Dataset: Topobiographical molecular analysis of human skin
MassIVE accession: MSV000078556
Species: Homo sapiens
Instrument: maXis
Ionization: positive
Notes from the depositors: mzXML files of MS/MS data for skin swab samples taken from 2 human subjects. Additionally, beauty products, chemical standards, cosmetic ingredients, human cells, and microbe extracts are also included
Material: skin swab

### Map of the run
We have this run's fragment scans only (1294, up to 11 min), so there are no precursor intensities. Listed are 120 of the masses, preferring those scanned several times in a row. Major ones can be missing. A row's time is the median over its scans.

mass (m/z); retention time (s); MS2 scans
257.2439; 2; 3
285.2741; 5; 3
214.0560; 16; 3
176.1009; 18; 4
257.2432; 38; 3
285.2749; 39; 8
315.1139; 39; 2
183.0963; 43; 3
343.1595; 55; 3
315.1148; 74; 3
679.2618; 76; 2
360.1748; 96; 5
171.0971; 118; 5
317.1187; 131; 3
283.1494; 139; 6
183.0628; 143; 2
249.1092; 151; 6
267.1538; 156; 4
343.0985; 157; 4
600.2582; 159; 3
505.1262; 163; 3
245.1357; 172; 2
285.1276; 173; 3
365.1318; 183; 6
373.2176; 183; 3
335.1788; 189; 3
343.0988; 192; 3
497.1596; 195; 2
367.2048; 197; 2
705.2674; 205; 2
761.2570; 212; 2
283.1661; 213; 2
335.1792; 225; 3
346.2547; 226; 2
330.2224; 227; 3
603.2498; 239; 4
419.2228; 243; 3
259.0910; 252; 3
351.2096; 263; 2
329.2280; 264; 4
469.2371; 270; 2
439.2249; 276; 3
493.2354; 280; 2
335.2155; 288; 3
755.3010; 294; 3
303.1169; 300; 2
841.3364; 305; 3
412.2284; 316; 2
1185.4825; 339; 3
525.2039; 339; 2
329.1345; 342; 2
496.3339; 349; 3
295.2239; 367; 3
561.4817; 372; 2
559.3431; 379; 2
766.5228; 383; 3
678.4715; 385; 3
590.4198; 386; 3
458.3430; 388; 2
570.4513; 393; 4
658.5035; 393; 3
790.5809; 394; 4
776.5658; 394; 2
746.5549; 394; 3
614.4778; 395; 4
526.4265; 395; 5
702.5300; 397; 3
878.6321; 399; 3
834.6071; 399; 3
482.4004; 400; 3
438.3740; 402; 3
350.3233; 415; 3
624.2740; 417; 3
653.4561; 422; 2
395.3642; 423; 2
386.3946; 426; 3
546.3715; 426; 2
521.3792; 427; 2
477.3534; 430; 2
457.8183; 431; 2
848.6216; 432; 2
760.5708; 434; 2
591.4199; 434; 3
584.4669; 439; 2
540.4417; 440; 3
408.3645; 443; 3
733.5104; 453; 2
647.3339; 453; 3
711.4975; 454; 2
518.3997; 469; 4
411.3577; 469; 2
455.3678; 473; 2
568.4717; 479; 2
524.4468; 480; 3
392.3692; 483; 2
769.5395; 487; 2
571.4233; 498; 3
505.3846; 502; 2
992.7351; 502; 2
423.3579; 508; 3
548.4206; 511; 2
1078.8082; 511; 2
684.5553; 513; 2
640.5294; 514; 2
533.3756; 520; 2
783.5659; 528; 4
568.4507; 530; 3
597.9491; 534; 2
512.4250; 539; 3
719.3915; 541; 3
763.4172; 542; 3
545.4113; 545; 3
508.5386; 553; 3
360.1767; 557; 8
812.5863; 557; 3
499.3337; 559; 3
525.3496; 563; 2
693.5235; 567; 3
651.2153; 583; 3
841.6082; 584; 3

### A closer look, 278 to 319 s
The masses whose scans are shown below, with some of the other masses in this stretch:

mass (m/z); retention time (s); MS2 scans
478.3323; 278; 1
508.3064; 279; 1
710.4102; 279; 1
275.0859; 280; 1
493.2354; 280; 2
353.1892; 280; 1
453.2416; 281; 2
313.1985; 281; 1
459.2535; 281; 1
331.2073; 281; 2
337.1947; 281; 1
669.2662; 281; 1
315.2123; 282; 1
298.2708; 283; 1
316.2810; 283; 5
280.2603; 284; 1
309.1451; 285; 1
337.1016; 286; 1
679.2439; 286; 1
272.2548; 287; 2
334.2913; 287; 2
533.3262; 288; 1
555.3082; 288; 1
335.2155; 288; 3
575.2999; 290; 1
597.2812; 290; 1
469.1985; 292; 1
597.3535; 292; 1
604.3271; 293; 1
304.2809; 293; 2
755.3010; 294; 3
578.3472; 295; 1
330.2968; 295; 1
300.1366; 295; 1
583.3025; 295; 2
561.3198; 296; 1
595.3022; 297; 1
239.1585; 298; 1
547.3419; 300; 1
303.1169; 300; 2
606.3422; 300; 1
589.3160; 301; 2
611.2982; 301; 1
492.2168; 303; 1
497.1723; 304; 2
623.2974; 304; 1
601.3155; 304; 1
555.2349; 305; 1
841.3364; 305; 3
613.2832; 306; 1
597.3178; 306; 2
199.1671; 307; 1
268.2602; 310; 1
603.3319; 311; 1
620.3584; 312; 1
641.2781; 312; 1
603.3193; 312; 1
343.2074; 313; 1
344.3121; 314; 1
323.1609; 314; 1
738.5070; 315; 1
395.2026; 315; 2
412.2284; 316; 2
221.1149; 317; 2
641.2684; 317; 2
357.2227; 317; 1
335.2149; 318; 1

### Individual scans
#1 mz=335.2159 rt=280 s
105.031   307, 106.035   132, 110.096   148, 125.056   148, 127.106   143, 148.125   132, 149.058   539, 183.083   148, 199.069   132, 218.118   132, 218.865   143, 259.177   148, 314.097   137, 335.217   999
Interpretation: Tentative composition C18H32NaO4+. This ion alone may not settle the call.

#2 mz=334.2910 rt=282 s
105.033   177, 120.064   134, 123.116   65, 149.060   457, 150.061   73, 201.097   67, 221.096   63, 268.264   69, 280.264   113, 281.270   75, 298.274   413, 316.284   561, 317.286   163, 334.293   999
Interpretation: Tentative composition C18H40NO4+. This ion alone may not settle the call. (p = 0.64).
Assigned peaks:
  120.064 C4H10NO3+
  123.116 C9H15+
  268.264 C17H34NO+
  280.264 C18H34NO+
  298.274 C18H36NO2+
  316.284 C18H38NO3+
  334.293 C18H40NO4+ precursor

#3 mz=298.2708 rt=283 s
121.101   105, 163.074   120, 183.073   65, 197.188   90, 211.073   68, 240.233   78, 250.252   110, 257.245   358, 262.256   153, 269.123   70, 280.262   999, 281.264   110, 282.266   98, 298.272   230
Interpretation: Tentative composition C18H36NO2+. This scan alone may not settle the call. (p = 0.87).
Assigned peaks:
  121.101 C9H13+
  197.188 C13H25O+
  240.233 C15H30NO+
  250.252 C17H32N+
  257.245 C16H33O2+
  280.262 C18H34NO+
  298.272 C18H36NO2+ precursor

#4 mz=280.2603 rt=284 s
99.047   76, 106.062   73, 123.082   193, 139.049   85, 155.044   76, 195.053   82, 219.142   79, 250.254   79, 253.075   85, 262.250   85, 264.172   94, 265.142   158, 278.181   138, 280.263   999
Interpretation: Tentative composition C18H34NO+. This scan alone may not settle the call.

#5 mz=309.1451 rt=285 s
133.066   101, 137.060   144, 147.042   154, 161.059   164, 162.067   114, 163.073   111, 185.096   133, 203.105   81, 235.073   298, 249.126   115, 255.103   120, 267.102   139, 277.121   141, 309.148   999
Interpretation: Reads as calcium adduct ion (CaC12H29O4S+). (p = 0.55)

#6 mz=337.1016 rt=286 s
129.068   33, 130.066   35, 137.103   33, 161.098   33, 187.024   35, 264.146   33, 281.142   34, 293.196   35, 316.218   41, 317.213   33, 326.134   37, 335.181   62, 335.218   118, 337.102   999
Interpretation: Tentative composition C18H18NaO5+. This ion alone may not settle the call.

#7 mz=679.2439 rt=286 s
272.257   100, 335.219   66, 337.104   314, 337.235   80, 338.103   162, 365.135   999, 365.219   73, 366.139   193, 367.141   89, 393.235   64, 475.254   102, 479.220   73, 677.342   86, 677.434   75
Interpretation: Tentative composition C35H35N8O5S+. (p = 0.58).
Candidates for C35H34N8O5S [M+H]+, with the chance of each:
  [C-]#[N+]C(=Cc1cc2c(s1)-c1ccc(N(C)CCOC(=O)NCc3ccc(COc4nc(N)nc5nc[nH]c45)cc3)cc1C2(C)C)C(=O)OC (0.21)
  COC(=O)C(C#N)=Cc1cc2c(s1)-c1ccc(N(C)CCOC(=O)NCc3ccc(COc4nc(N)nc5nc[nH]c45)cc3)cc1C2(C)C (0.11)
  not listed (0.68)

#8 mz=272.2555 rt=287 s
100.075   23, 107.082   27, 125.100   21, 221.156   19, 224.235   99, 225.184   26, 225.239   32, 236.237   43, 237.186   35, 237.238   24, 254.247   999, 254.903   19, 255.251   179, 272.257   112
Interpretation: Tentative composition C16H34NO2+. This scan alone may not settle the call. (p = 0.82).
Assigned peaks:
  224.235 C15H30N+
  236.237 C16H30N+
  254.247 C16H32NO+
  272.257 C16H34NO2+ precursor

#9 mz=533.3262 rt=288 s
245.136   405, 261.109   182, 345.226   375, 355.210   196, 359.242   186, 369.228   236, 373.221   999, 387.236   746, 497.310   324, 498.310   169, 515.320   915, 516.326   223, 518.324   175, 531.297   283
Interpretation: Likely formula C27H48O10 ([M+H]+, ion C27H49O10+). This scan alone may not settle the call. (p = 0.70).
Assigned peaks:
  245.136 C12H21O5+
  261.109 C15H17O4+
  345.226 C18H33O6+
  355.210 C19H31O6+
  359.242 C19H35O6+
  369.228 C20H33O6+
  373.221 C19H33O7+
  387.236 C20H35O7+
  497.310 C27H45O8+
  515.320 C27H47O9+

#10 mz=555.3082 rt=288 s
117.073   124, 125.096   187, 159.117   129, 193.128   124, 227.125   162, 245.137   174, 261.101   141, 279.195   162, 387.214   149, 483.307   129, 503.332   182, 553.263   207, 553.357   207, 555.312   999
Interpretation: Comes out with scan 9, and the two masses fit one molecule, C27H48O10, as [M+H]+ there and [M+Na]+ here. That would make the ion C27H48NaO10+.

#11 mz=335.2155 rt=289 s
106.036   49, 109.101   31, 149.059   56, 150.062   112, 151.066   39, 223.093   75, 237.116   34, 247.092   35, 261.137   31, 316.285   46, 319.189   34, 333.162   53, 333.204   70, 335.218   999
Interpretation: Tentative composition C18H32NaO4+. This ion alone may not settle the call.

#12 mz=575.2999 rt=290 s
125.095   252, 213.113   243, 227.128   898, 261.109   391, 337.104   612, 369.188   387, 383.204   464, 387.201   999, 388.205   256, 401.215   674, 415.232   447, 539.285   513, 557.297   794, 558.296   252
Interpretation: Tentative composition C28H47O12+.
Assigned peaks:
  125.095 C8H13O+
  213.113 C11H17O4+
  227.128 C12H19O4+
  261.109 C15H17O4+
  369.188 C19H29O7+
  383.204 C20H31O7+
  387.201 C19H31O8+
  401.215 C20H33O8+
  415.232 C21H35O8+
  539.285 C28H43O10+
  557.297 C28H45O11+

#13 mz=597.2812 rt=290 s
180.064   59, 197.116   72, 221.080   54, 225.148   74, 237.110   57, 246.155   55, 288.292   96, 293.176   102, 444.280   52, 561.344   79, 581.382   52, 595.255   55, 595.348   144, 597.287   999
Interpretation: Ion formula C28H46NaO12+; adduct and structure open. This ion alone may not settle the call. (p = 0.92).
Assigned peaks:
  197.116 C11H17O3+
  221.080 C12H13O4+
  225.148 C13H21O3+
  293.176 C17H25O4+
  597.287 C28H46NaO12+ precursor

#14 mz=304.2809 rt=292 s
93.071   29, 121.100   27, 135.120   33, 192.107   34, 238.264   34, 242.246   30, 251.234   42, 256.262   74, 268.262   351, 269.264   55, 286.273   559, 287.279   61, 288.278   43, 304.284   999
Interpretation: Tentative composition C17H38NO3+. (p = 0.78).
Assigned peaks:
  93.071 C7H9+
  121.100 C9H13+
  242.246 C15H32NO+
  251.234 C17H31O+
  256.262 C16H34NO+
  268.262 C17H34NO+
  286.273 C17H36NO2+
  304.284 C17H38NO3+ precursor

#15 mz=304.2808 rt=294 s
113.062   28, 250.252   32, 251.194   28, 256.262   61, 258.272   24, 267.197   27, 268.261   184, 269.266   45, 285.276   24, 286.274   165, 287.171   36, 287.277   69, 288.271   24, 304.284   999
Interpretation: Tentative composition C17H38NO3+. This scan alone may not settle the call. (p = 0.83).
Assigned peaks:
  250.252 C17H32N+
  256.262 C16H34NO+
  268.261 C17H34NO+
  286.274 C17H36NO2+
  304.284 C17H38NO3+ precursor

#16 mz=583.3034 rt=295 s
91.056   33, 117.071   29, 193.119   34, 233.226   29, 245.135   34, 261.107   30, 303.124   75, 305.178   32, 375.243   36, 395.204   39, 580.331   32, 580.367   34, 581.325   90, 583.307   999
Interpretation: Tentative composition C28H48NaO11+. This ion alone may not settle the call. (p = 0.80).
Assigned peaks:
  117.071 C9H9+
  193.119 C10H18NaO2+
  233.226 C17H29+
  261.107 C13H18NaO4+
  583.307 C28H48NaO11+ precursor

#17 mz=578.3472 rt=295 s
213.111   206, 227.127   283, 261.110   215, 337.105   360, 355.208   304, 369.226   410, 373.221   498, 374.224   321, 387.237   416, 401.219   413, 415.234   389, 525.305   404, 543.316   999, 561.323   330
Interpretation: Tentative composition C28H52NO11+.
Assigned peaks:
  213.111 C11H17O4+
  227.127 C12H19O4+
  261.110 C15H17O4+
  355.208 C19H31O6+
  369.226 C20H33O6+
  373.221 C19H33O7+
  387.237 C20H35O7+
  401.219 C20H33O8+
  415.234 C21H35O8+
  525.305 C28H45O9+
  543.316 C28H47O10+
  561.323 C28H49O11+

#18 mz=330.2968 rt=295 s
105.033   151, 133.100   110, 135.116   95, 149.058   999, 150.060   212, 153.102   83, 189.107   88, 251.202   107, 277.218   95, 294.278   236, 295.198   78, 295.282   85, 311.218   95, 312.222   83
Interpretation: Tentative composition C19H40NO3+. This scan alone may not settle the call.

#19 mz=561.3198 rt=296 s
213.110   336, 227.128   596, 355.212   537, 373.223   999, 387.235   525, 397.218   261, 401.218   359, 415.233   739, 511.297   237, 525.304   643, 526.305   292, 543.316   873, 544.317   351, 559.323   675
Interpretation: Tentative composition C28H49O11+.
Assigned peaks:
  213.110 C11H17O4+
  227.128 C12H19O4+
  355.212 C19H31O6+
  373.223 C19H33O7+
  387.235 C20H35O7+
  397.218 C21H33O7+
  401.218 C20H33O8+
  415.233 C21H35O8+
  525.304 C28H45O9+
  543.316 C28H47O10+

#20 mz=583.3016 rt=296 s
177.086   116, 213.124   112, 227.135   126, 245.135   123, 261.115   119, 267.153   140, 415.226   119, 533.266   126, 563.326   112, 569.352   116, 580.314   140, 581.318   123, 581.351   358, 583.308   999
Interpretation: Tentative composition C28H48NaO11+. This ion alone may not settle the call.

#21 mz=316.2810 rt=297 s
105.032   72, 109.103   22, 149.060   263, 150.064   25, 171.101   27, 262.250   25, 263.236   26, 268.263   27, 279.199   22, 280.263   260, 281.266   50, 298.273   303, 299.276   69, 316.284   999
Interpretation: Tentative composition C18H38NO3+. (p = 0.65).
Assigned peaks:
  171.101 C9H15O3+
  262.250 C18H32N+
  263.236 C18H31O+
  268.263 C17H34NO+
  280.263 C18H34NO+
  298.273 C18H36NO2+
  316.284 C18H38NO3+ precursor

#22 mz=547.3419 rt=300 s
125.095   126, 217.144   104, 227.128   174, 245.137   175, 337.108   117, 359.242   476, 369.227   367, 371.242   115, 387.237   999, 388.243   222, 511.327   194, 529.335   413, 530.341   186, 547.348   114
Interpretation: Likely formula C28H50O10 ([M+H]+, ion C28H51O10+). This scan alone may not settle the call. (p = 0.70).
Assigned peaks:
  125.095 C8H13O+
  217.144 C11H21O4+
  227.128 C12H19O4+
  245.137 C12H21O5+
  337.108 C13H21O10+
  359.242 C19H35O6+
  369.227 C20H33O6+
  371.242 C20H35O6+
  387.237 C20H35O7+
  511.327 C28H47O8+
  529.335 C28H49O9+
  547.348 C28H51O10+ precursor

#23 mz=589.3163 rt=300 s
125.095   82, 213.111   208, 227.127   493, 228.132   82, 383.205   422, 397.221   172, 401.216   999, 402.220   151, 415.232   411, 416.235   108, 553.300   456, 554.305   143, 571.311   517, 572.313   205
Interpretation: Tentative composition C29H49O12+.
Assigned peaks:
  125.095 C8H13O+
  213.111 C11H17O4+
  227.127 C12H19O4+
  383.205 C20H31O7+
  397.221 C21H33O7+
  401.216 C20H33O8+
  415.232 C21H35O8+
  553.300 C29H45O10+
  571.311 C29H47O11+

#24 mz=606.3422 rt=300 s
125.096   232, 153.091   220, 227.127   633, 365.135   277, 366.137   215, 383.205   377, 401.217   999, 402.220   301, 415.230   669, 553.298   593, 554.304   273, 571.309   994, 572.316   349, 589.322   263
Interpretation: Tentative composition C29H52NO12+. (p = 0.82). Class: Glycerolipids.
Assigned peaks:
  125.096 C8H13O+
  153.091 C9H13O2+
  227.127 C12H19O4+
  366.137 C14H24NO10+
  383.205 C20H31O7+
  401.217 C20H33O8+
  415.230 C21H35O8+
  553.298 C29H45O10+
  571.309 C29H47O11+
  589.322 C29H49O12+

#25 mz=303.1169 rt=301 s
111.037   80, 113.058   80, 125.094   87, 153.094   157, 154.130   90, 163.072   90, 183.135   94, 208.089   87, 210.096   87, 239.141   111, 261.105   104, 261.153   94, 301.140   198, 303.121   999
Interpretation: Tentative composition C15H20NaO5+. This ion alone may not settle the call.

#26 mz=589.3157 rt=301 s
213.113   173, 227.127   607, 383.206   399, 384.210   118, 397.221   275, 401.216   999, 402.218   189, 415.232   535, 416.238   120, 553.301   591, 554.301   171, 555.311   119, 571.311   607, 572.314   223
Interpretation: Tentative composition C29H49O12+.
Assigned peaks:
  213.113 C11H17O4+
  227.127 C12H19O4+
  383.206 C20H31O7+
  397.221 C21H33O7+
  401.216 C20H33O8+
  415.232 C21H35O8+
  553.301 C29H45O10+
  571.311 C29H47O11+

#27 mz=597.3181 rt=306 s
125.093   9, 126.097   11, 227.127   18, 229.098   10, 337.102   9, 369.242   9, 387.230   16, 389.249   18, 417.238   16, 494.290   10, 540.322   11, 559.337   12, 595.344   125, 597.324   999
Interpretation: Tentative composition C29H50NaO11+. This ion alone may not settle the call.

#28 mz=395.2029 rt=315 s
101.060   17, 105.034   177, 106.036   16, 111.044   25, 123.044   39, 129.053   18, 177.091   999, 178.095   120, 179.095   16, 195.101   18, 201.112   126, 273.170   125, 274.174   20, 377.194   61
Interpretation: Tentative composition C21H31O7+. This ion alone may not settle the call. (p = 0.67).
Assigned peaks:
  105.034 C7H5O+
  177.091 C11H13O2+
  201.112 C10H17O4+
  273.170 C14H25O5+
  377.194 C21H29O6+

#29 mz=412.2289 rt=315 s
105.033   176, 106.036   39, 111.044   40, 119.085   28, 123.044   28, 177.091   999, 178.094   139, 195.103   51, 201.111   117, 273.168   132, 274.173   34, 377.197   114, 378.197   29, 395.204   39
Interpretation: Likely formula C21H30O7 ([M+NH4]+, ion C21H34NO7+). (p = 0.78).
Assigned peaks:
  105.033 C7H5O+
  111.044 C6H7O2+
  177.091 C11H13O2+
  201.111 C10H17O4+
  273.168 C14H25O5+
  377.197 C21H29O6+

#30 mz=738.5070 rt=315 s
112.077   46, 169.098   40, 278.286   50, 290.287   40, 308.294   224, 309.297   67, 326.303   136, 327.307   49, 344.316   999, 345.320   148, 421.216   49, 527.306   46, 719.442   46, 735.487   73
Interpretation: Tentative composition C41H73NO8P+. (p = 0.58).
Candidates for C41H72NO8P [M+H]+, with the chance of each:
  CCC=CCC=CCC=CCC=CCCCCC(=O)OCC(O)COP(=O)(O)OCCNC(=O)CCCCCCCC=CCCCCCCCC (0.14)
  CCC=CCC=CCC=CCC=CCCCCC(=O)OCC(O)COP(=O)(O)OCCNC(=O)CCCCCCCCCC=CCCCCCC (0.09)
  not listed (0.77)
Assigned peaks:
  112.077 C6H10NO+
  278.286 C19H36N+
  308.294 C20H38NO+
  326.303 C20H40NO2+
  344.316 C20H42NO3+
  527.306 C28H48O7P+

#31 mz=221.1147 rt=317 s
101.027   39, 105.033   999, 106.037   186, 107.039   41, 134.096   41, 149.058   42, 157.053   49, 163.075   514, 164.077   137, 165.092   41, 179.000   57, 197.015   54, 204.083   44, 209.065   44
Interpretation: Tentative composition C13H17O3+. This scan alone may not settle the call. (p = 0.59).
Assigned peaks:
  105.033 C7H5O+
  149.058 C9H9O2+
  163.075 C10H11O2+
  165.092 C10H13O2+

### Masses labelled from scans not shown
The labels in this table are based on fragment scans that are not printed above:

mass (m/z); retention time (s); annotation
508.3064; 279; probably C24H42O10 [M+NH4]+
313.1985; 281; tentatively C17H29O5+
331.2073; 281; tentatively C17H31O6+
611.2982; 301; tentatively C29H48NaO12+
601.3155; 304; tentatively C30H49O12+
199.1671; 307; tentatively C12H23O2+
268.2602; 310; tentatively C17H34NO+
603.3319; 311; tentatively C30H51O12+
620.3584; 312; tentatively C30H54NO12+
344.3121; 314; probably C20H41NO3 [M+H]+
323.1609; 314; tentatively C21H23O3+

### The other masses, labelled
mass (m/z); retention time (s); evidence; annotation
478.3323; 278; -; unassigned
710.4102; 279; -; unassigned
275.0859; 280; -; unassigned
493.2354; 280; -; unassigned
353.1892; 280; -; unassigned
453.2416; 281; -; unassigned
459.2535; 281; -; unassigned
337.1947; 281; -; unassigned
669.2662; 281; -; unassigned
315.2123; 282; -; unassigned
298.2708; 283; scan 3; tentatively C18H36NO2+
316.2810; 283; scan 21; tentatively C18H38NO3+
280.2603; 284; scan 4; tentatively C18H34NO+
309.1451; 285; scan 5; probably a calcium adduct ion
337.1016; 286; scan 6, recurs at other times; tentatively C18H18NaO5+ (perhaps background, or a peak's tail)
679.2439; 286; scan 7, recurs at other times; tentatively C35H35N8O5S+ (perhaps background, or a peak's tail)
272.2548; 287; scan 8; tentatively C16H34NO2+
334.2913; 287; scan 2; tentatively C18H40NO4+
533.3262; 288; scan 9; probably C27H48O10 [M+H]+
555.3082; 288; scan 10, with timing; probably [M+Na]+ of the molecule that gives 533.3262 (C27H48O10)
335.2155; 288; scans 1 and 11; tentatively C18H32NaO4+
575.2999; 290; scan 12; tentatively C28H47O12+
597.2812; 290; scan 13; probably C28H46NaO12+
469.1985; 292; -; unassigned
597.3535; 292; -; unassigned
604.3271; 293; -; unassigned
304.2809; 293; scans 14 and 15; tentatively C17H38NO3+
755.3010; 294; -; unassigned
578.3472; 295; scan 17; tentatively C28H52NO11+
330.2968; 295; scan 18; tentatively C19H40NO3+
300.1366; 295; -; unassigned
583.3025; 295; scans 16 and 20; tentatively C28H48NaO11+
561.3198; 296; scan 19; tentatively C28H49O11+
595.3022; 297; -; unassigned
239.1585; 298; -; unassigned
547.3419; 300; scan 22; probably C28H50O10 [M+H]+
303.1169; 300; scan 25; tentatively C15H20NaO5+
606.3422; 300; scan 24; tentatively C29H52NO12+
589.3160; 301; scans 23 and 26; tentatively C29H49O12+
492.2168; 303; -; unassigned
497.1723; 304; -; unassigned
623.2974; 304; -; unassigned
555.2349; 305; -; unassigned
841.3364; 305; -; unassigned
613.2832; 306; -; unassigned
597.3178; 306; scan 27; tentatively C29H50NaO11+
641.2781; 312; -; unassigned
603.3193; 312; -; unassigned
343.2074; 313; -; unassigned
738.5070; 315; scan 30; tentatively C41H73NO8P+
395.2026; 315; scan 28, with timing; probably [M+H]+ of the molecule that gives 412.2284 (C21H30O7)
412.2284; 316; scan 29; probably C21H30O7 [M+NH4]+
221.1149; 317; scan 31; tentatively C13H17O3+
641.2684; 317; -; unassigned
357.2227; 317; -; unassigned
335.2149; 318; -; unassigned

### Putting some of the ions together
- At 288 s, 2 masses probably come from one molecule, C27H48O10: 533.3262 [M+H]+ and 555.3082 [M+Na]+.
- At 316 s, 2 masses probably come from one molecule, C21H30O7: 412.2284 [M+NH4]+ and 395.2026 [M+H]+.